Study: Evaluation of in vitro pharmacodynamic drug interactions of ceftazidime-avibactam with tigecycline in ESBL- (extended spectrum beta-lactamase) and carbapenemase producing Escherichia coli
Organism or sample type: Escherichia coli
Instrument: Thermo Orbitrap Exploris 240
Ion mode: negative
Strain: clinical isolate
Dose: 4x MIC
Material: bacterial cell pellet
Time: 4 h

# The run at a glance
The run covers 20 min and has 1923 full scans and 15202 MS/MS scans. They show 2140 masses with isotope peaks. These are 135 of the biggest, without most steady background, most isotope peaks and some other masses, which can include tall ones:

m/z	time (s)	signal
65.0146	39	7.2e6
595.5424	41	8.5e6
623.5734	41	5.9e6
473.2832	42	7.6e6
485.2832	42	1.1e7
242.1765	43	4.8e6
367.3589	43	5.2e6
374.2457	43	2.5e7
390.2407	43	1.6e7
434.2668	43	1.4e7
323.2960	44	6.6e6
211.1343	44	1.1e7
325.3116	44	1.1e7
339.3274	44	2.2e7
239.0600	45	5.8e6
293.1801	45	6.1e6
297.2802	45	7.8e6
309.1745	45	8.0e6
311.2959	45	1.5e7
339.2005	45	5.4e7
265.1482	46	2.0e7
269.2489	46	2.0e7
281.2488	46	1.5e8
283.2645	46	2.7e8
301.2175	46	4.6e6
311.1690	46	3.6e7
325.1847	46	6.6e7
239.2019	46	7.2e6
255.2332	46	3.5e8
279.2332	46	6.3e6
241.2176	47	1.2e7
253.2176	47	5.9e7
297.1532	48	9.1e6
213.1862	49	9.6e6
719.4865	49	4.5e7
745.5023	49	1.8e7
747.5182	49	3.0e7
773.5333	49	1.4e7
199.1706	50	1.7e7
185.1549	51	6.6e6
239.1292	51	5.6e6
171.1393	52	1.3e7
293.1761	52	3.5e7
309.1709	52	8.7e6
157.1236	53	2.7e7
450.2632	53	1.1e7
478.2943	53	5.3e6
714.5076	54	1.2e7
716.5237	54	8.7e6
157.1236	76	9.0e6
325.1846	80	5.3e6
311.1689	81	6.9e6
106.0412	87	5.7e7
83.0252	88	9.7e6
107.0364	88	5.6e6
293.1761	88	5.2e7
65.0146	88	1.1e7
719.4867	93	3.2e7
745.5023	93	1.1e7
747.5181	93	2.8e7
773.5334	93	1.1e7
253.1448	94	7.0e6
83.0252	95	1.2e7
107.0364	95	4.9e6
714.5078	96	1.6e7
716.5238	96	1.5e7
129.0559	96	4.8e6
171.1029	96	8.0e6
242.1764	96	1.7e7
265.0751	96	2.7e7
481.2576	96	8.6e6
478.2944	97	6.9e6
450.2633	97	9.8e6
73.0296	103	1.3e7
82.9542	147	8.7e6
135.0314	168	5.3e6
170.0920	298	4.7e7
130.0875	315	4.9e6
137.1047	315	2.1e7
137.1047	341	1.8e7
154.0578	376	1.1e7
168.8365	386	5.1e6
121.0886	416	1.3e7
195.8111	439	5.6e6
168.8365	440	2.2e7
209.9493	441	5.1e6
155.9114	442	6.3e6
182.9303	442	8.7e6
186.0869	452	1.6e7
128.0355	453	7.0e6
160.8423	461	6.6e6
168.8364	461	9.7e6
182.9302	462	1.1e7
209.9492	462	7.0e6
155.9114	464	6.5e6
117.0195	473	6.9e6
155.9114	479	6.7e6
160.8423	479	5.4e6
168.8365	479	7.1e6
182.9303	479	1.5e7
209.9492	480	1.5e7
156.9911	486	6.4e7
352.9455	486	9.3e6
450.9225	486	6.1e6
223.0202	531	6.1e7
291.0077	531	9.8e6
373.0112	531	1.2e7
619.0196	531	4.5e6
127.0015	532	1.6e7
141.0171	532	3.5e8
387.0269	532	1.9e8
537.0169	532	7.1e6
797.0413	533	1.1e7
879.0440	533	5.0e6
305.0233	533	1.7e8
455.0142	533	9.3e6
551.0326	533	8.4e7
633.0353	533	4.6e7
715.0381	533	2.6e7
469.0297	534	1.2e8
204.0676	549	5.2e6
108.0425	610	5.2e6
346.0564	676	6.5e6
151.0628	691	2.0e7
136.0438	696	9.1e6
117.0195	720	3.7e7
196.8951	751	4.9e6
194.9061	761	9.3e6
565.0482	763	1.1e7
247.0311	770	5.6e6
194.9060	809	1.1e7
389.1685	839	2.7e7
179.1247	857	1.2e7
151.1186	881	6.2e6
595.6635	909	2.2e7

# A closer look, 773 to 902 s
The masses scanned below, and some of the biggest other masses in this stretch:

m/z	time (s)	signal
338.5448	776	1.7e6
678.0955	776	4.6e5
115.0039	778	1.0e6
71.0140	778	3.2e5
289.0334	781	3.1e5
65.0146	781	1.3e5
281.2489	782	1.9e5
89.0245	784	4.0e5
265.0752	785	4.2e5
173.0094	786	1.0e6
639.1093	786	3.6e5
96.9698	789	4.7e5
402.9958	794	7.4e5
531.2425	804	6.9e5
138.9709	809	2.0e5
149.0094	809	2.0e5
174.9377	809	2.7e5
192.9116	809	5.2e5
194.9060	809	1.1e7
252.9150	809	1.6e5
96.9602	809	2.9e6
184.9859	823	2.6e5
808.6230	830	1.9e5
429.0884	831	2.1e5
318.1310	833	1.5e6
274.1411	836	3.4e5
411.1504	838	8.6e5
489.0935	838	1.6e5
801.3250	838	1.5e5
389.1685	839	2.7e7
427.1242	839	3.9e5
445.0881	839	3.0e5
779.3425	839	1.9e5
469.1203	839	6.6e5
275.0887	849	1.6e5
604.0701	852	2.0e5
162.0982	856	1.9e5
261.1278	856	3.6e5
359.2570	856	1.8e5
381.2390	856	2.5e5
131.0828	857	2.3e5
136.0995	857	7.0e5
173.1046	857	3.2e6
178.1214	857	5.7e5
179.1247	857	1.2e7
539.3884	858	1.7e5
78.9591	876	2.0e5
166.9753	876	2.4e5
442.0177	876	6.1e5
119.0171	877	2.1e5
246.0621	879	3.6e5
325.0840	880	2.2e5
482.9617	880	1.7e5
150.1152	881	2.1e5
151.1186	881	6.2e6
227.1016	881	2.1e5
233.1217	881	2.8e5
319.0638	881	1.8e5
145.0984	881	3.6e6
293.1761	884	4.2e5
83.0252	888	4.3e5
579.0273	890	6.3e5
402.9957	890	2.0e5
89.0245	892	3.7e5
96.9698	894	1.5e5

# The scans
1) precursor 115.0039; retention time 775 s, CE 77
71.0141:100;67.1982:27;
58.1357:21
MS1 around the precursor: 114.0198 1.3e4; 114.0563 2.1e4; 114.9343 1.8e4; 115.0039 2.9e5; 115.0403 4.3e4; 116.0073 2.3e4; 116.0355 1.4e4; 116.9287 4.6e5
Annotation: Ion C4H3O4-, likely [M-H]- of C4H4O4; structure open. A better scan would help confirm this. (p = 0.81).
Fragment ions: 71.0141: C3H3O2- loss of CO2
Ranked candidates for C4H4O4 [M-H]-: Fumaric acid, O=C(O)C=CC(=O)O 37%; 2-methyl-3-oxooxirane-2-carboxylic acid, CC1(C(=O)O)OC1=O 4%; 3-hydroxy-4-oxobut-2-enoic acid, O=CC(O)=CC(=O)O 4%; other 55%

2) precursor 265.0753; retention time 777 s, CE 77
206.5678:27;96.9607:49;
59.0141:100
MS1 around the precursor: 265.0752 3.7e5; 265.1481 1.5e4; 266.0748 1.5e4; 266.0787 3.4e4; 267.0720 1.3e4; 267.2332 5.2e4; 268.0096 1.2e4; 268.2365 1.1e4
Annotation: Tentative composition C10H17O6S-. A better scan would help confirm this. (p = 0.84).
Fragment ions: 59.0141: C2H3O2-; 96.9607: HO4S-

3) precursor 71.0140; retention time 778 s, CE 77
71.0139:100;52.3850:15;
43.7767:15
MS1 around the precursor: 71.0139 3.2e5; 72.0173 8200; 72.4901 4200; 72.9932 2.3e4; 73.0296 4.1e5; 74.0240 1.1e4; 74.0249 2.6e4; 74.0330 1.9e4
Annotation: Elutes with scan 1, which has this ion among its fragments, so it may be a piece formed before the scan. Going by this scan only: Tentative composition C3H3O2-. A better scan would help confirm this.

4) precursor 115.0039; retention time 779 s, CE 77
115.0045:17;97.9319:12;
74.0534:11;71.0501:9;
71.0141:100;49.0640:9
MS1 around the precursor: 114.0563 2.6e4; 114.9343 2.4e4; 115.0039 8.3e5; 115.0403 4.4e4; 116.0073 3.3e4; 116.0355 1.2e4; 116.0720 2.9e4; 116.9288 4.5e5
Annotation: Tentatively Fumaric acid, O=C(O)C=CC(=O)O (C4H4O4, [M-H]-). A better scan would help confirm this. (p = 0.62).
Fragment ions: 71.0141: C3H3O2- loss of CO2; 115.0045: C4H3O4- (precursor)
Ranked candidates for C4H4O4 [M-H]-: Fumaric acid, O=C(O)C=CC(=O)O 62%; other 38%

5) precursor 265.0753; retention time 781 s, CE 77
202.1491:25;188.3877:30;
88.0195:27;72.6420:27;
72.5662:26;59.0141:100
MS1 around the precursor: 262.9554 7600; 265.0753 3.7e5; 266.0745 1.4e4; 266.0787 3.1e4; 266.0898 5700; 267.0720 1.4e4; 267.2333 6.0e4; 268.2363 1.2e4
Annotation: Tentative composition C10H17O6S-. A better scan would help confirm this.

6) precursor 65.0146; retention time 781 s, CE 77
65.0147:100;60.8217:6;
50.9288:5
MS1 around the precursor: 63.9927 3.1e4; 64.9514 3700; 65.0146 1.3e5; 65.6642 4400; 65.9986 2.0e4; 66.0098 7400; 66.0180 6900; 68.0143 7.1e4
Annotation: Tentative composition C3HN2-. A better scan would help confirm this.

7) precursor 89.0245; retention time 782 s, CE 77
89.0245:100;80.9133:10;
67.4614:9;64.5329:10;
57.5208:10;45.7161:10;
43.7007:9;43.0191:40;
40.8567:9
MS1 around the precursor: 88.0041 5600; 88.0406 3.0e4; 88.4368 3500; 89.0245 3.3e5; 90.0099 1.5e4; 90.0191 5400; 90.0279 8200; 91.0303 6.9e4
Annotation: The ion is C3H5O3-. A better scan would help confirm this.

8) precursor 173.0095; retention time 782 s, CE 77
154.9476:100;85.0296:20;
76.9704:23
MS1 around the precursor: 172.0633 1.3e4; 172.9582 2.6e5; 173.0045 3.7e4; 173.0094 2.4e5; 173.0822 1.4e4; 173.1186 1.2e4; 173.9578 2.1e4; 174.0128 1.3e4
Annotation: The ion is C6H5O6-. Some main peaks are unassigned, so the spectrum may be mixed. The spectrum may be mixed.

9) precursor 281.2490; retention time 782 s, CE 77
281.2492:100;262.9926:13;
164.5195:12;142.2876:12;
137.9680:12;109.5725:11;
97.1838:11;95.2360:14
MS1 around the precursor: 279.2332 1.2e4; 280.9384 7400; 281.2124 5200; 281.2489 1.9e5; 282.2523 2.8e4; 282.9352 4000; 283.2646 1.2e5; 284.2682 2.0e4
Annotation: The ion is C18H33O2-. A better scan would help confirm this.

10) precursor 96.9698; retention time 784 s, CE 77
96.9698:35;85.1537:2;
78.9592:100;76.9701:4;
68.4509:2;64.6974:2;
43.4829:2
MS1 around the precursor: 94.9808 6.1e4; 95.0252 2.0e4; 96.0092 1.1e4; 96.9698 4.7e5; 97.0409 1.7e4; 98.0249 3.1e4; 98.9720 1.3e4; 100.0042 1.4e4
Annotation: Tentative composition CH2ClO3-. A better scan would help confirm this. (p = 0.85).
Fragment ions: 78.9592: CClO2- loss of H2O; 96.9698: CH2ClO3- (precursor)
Ranked candidates for CH3ClO3 [M-H]-: chloromethanetriol, OC(O)(O)Cl 18%; other 82%

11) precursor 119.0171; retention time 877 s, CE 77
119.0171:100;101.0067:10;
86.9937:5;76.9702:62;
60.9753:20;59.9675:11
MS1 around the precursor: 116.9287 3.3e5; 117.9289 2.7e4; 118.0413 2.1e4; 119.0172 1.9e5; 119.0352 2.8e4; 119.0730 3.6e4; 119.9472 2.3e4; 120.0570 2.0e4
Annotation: Tentative composition C4H7O2S-. (p = 0.51).
Fragment ions: 60.9753: CHOS- loss of C3H6O; 76.9702: CHO2S- loss of C3H6; 101.0067: C4H5OS- loss of H2O; 119.0171: C4H7O2S- (precursor)

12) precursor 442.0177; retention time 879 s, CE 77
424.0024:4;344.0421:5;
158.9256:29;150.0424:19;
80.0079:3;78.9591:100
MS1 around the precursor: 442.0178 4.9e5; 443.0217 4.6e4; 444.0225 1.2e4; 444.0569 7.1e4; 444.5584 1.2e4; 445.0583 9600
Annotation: C10H15N5O11P2, seen as [M-H]-. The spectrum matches Guanosine diphosphate, Nc1nc(=O)c2ncn(C3OC(COP(=O)(O)OP(=O)(O)O)C(O)C3O)c2[nH]1 (MSI level 2).
Fragment ions: 78.9591: O3P- metaphosphate; 150.0424: C5H4N5O-

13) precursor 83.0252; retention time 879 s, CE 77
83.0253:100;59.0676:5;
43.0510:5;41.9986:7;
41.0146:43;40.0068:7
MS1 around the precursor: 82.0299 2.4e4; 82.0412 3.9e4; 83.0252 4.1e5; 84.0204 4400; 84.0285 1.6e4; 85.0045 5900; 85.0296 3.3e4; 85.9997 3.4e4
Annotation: Ion C3H3N2O-, likely [M-H]- of C3H4N2O; structure open. (p = 0.94).
Fragment ions: 41.9986: CNO- loss of C2H3N; 83.0253: C3H3N2O- (precursor)
Ranked candidates for C3H4N2O [M-H]-: N-cyanoacetamide, CC(=O)NC#N 30%; other 70%

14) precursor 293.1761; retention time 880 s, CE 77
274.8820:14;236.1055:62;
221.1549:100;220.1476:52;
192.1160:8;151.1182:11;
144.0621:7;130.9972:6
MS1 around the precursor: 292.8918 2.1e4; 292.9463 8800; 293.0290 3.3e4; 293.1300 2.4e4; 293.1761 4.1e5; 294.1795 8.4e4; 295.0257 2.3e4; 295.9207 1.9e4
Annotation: Formula only (level 4): C15H22O2, [M+CH3COO]-.
Fragment ions: 220.1476: C14H20O2-•; 221.1549: C14H21O2- loss of C3H4O2; 236.1055: C13H16O4-•

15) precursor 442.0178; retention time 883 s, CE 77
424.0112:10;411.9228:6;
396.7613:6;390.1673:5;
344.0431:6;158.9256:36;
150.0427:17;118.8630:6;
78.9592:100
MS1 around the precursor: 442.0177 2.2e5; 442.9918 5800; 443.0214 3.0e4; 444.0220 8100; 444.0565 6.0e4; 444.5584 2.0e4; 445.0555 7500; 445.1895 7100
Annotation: Putatively Guanosine diphosphate (C10H15N5O11P2, [M-H]-): Nc1nc(=O)c2ncn(C3OC(COP(=O)(O)OP(=O)(O)O)C(O)C3O)c2[nH]1.
Fragment ions: 78.9592: O3P- metaphosphate; 150.0427: C5H4N5O-

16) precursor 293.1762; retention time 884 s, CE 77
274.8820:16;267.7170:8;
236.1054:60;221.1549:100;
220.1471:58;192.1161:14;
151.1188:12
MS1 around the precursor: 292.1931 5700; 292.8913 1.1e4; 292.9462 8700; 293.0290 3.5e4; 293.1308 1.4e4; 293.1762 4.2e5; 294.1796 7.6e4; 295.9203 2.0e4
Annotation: The ion is best explained as C17H25O4-.
Fragment ions: 192.1161: C12H16O2-•; 220.1471: C14H20O2-•; 221.1549: C14H21O2- loss of C3H4O2; 236.1054: C13H16O4-•

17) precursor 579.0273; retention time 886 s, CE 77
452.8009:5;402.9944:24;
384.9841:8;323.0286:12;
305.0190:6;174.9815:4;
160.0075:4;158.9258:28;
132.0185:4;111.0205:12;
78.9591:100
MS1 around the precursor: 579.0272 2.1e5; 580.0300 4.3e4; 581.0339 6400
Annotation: [M-H]- of C15H22N2O18P2. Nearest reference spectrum Uridine 5'-diphosphoglucuronic acid, O=C(O)C1OC(OP(=O)(O)OP(=O)(O)OCC2OC(n3ccc(O)nc3=O)C(O)C2O)C(O)C(O)C1O; the fit is partial, so an isomer is as likely.
Fragment ions: 78.9591: O3P-; 111.0205: C4H3N2O2-; 305.0190: C9H10N2O8P-; 323.0286: C9H12N2O9P-; 384.9841: C9H11N2O11P2-; 402.9944: C9H13N2O12P2-

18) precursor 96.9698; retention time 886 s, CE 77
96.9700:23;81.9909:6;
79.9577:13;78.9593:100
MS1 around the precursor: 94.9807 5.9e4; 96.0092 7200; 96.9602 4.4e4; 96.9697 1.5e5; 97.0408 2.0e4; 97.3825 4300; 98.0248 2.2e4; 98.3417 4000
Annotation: The ion is H2O4P-. Possibly formed in the source. (p = 0.98).
Fragment ions: 78.9593: O3P- loss of H2O; 96.9700: H2O4P- (precursor)

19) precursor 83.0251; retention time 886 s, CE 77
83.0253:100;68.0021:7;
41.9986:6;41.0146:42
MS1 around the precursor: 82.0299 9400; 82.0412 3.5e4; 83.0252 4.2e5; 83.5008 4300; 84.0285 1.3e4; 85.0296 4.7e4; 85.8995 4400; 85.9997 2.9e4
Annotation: Ion C3H3N2O-, likely [M-H]- of C3H4N2O; structure open. (p = 0.99).
Fragment ions: 41.9986: CNO- loss of C2H3N; 68.0021: C2N2O-•; 83.0253: C3H3N2O- (precursor)
Ranked candidates for C3H4N2O [M-H]-: N-cyanoacetamide, CC(=O)NC#N 37%; other 63%

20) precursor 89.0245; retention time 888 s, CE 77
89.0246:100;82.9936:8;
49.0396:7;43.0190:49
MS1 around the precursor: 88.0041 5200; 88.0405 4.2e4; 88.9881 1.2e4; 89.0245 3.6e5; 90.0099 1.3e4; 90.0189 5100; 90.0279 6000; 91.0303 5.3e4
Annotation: The ion is C3H5O3-. (p = 1.00).
Fragment ions: 43.0190: C2H3O- loss of CH2O2; 89.0246: C3H5O3- (precursor)

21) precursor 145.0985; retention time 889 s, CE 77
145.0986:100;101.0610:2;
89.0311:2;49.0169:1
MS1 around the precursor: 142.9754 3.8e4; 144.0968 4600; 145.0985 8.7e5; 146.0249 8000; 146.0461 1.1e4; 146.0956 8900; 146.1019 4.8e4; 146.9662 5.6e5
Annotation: The ion is C6H13N2O2-. (p = 0.96).
Fragment ions: 101.0610: C5H9O2- loss of CH4N2; 145.0986: C6H13N2O2- (precursor)

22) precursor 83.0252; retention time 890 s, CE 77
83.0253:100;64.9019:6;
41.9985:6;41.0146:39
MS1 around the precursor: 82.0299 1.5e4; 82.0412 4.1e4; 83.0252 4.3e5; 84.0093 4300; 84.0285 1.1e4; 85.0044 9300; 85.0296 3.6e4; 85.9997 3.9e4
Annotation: The ion is C3H3N2O-. (p = 1.00).
Fragment ions: 41.9985: CNO- loss of C2H3N; 83.0253: C3H3N2O- (precursor)
Ranked candidates for C3H4N2O [M-H]-: 1,3-Dihydroimidazol-2-one, O=c1[nH]cc[nH]1 28%; Cyanoacetamide, N#CCC(N)=O 5%; 4H-1,3-oxazol-5-imine, N=C1CN=CO1 4%; other 63%

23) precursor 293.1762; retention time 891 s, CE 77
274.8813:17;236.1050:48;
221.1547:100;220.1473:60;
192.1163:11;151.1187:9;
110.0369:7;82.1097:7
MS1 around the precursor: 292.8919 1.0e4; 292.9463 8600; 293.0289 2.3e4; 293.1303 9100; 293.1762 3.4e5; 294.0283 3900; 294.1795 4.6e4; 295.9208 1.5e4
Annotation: Level 4: C17H25O4-.
Fragment ions: 192.1163: C12H16O2-•; 220.1473: C14H20O2-•; 221.1547: C14H21O2- loss of C3H4O2; 236.1050: C13H16O4-•

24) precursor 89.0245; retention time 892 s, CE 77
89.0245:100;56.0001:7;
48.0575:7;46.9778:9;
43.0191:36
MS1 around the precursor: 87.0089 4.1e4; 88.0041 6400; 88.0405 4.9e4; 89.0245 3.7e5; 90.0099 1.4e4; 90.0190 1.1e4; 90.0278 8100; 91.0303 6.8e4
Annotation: The ion is C3H5O3-. (p = 1.00).
Fragment ions: 43.0191: C2H3O- loss of CH2O2; 89.0245: C3H5O3- (precursor)

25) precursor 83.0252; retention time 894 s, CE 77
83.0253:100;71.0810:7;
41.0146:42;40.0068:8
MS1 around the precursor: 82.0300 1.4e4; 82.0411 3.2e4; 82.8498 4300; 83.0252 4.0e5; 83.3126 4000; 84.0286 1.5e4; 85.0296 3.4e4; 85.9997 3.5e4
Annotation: The ion is C3H3N2O-. (p = 1.00)

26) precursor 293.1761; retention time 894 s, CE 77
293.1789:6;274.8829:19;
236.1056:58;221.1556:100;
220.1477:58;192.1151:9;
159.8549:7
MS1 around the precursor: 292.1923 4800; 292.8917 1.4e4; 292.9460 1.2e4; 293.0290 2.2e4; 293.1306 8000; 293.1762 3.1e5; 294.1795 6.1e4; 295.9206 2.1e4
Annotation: Level 4: C17H25O4-.
Fragment ions: 220.1477: C14H20O2-•; 221.1556: C14H21O2- loss of C3H4O2; 236.1056: C13H16O4-•; 293.1789: C17H25O4- (precursor)

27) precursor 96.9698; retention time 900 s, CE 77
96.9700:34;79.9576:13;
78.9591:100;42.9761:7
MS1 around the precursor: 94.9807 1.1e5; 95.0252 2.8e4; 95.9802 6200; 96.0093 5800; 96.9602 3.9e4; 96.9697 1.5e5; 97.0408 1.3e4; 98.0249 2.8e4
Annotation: The ion is H2O4P-. Possibly formed in the source. (p = 0.98).
Fragment ions: 78.9591: O3P- loss of H2O; 96.9700: H2O4P- (precursor)

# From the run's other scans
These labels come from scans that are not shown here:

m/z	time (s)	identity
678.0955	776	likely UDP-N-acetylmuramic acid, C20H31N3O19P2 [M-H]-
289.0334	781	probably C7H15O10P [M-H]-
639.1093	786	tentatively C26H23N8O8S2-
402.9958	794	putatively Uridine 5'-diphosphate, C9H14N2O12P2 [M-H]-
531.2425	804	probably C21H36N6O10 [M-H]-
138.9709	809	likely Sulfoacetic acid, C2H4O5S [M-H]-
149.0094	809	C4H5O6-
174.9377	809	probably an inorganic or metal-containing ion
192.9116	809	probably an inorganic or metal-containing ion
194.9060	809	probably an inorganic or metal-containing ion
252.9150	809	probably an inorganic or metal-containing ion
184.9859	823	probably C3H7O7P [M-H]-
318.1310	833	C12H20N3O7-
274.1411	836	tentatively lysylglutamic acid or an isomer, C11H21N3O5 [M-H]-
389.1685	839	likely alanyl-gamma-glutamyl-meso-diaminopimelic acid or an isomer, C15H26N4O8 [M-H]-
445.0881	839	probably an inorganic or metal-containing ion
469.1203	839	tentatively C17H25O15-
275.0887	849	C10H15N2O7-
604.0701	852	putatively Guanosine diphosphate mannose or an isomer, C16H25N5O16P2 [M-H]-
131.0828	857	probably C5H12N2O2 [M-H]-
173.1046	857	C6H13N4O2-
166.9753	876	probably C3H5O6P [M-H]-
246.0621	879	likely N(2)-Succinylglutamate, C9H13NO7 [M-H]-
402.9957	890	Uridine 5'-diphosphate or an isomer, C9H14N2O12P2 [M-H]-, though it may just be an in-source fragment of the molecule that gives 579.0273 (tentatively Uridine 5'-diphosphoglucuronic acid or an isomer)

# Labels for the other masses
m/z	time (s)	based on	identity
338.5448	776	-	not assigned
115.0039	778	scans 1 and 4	tentatively Fumaric acid, C4H4O4 [M-H]-
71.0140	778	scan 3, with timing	C3H3O2-, probably an in-source fragment of the molecule that gives 115.0039 (tentatively Fumaric acid)
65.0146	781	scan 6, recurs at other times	tentatively C3HN2- (perhaps background, or a peak's tail)
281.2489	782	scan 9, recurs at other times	probably C18H33O2- (perhaps background, or a peak's tail)
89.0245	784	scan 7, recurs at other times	probably C3H5O3- (perhaps background, or a peak's tail)
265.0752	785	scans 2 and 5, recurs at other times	tentatively C10H17O6S- (perhaps background, or a peak's tail)
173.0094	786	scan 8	probably C6H5O6- (the spectrum may be mixed)
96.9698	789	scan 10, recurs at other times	tentatively CH2ClO3- (perhaps background, or a peak's tail)
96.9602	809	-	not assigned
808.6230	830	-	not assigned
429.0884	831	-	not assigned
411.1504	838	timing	probably [M+Na-2H]- of the molecule that gives 389.1685 (C15H26N4O8)
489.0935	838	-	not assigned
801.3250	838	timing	probably [2M+Na-2H]- of the molecule that gives 389.1685 (C15H26N4O8)
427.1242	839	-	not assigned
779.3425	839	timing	probably [2M-H]- of the molecule that gives 389.1685 (C15H26N4O8)
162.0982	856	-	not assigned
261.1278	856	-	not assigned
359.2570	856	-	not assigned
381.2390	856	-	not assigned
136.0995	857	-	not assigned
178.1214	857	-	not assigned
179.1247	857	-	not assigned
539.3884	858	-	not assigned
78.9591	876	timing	probably an in-source fragment of the molecule that gives 442.0177 (putatively Guanosine diphosphate)
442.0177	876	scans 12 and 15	putatively Guanosine diphosphate, C10H15N5O11P2 [M-H]-
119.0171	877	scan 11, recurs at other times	tentatively C4H7O2S- (perhaps background, or a peak's tail)
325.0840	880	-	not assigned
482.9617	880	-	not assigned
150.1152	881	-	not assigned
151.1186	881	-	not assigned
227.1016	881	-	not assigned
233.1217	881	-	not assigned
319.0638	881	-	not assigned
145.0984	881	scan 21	C6H13N2O2-
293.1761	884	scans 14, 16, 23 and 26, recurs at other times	probably C15H22O2 [M+CH3COO]- (perhaps background, or a peak's tail)
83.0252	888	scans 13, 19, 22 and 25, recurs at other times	probably C3H4N2O [M-H]- (perhaps background, or a peak's tail)
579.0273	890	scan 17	tentatively Uridine 5'-diphosphoglucuronic acid or an isomer, C15H22N2O18P2 [M-H]-
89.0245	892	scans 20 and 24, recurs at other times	C3H5O3- (perhaps background, or a peak's tail)
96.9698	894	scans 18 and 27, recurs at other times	probably H2O4P- (perhaps background, or a peak's tail)

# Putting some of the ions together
- At 778 s, 2 masses probably come from one molecule, tentatively Fumaric acid (C4H4O4): 115.0039 [M-H]- and 71.0140 fragment.
- At 839 s, 4 masses probably come from one molecule, likely alanyl-gamma-glutamyl-meso-diaminopimelic acid or an isomer (C15H26N4O8): 389.1685 [M-H]-, 411.1504 [M+Na-2H]-, 779.3425 [2M-H]- and 801.3250 [2M+Na-2H]-.
- At 876 s, 2 masses probably come from one molecule, putatively Guanosine diphosphate (C10H15N5O11P2): 442.0177 [M-H]- and 78.9591 fragment.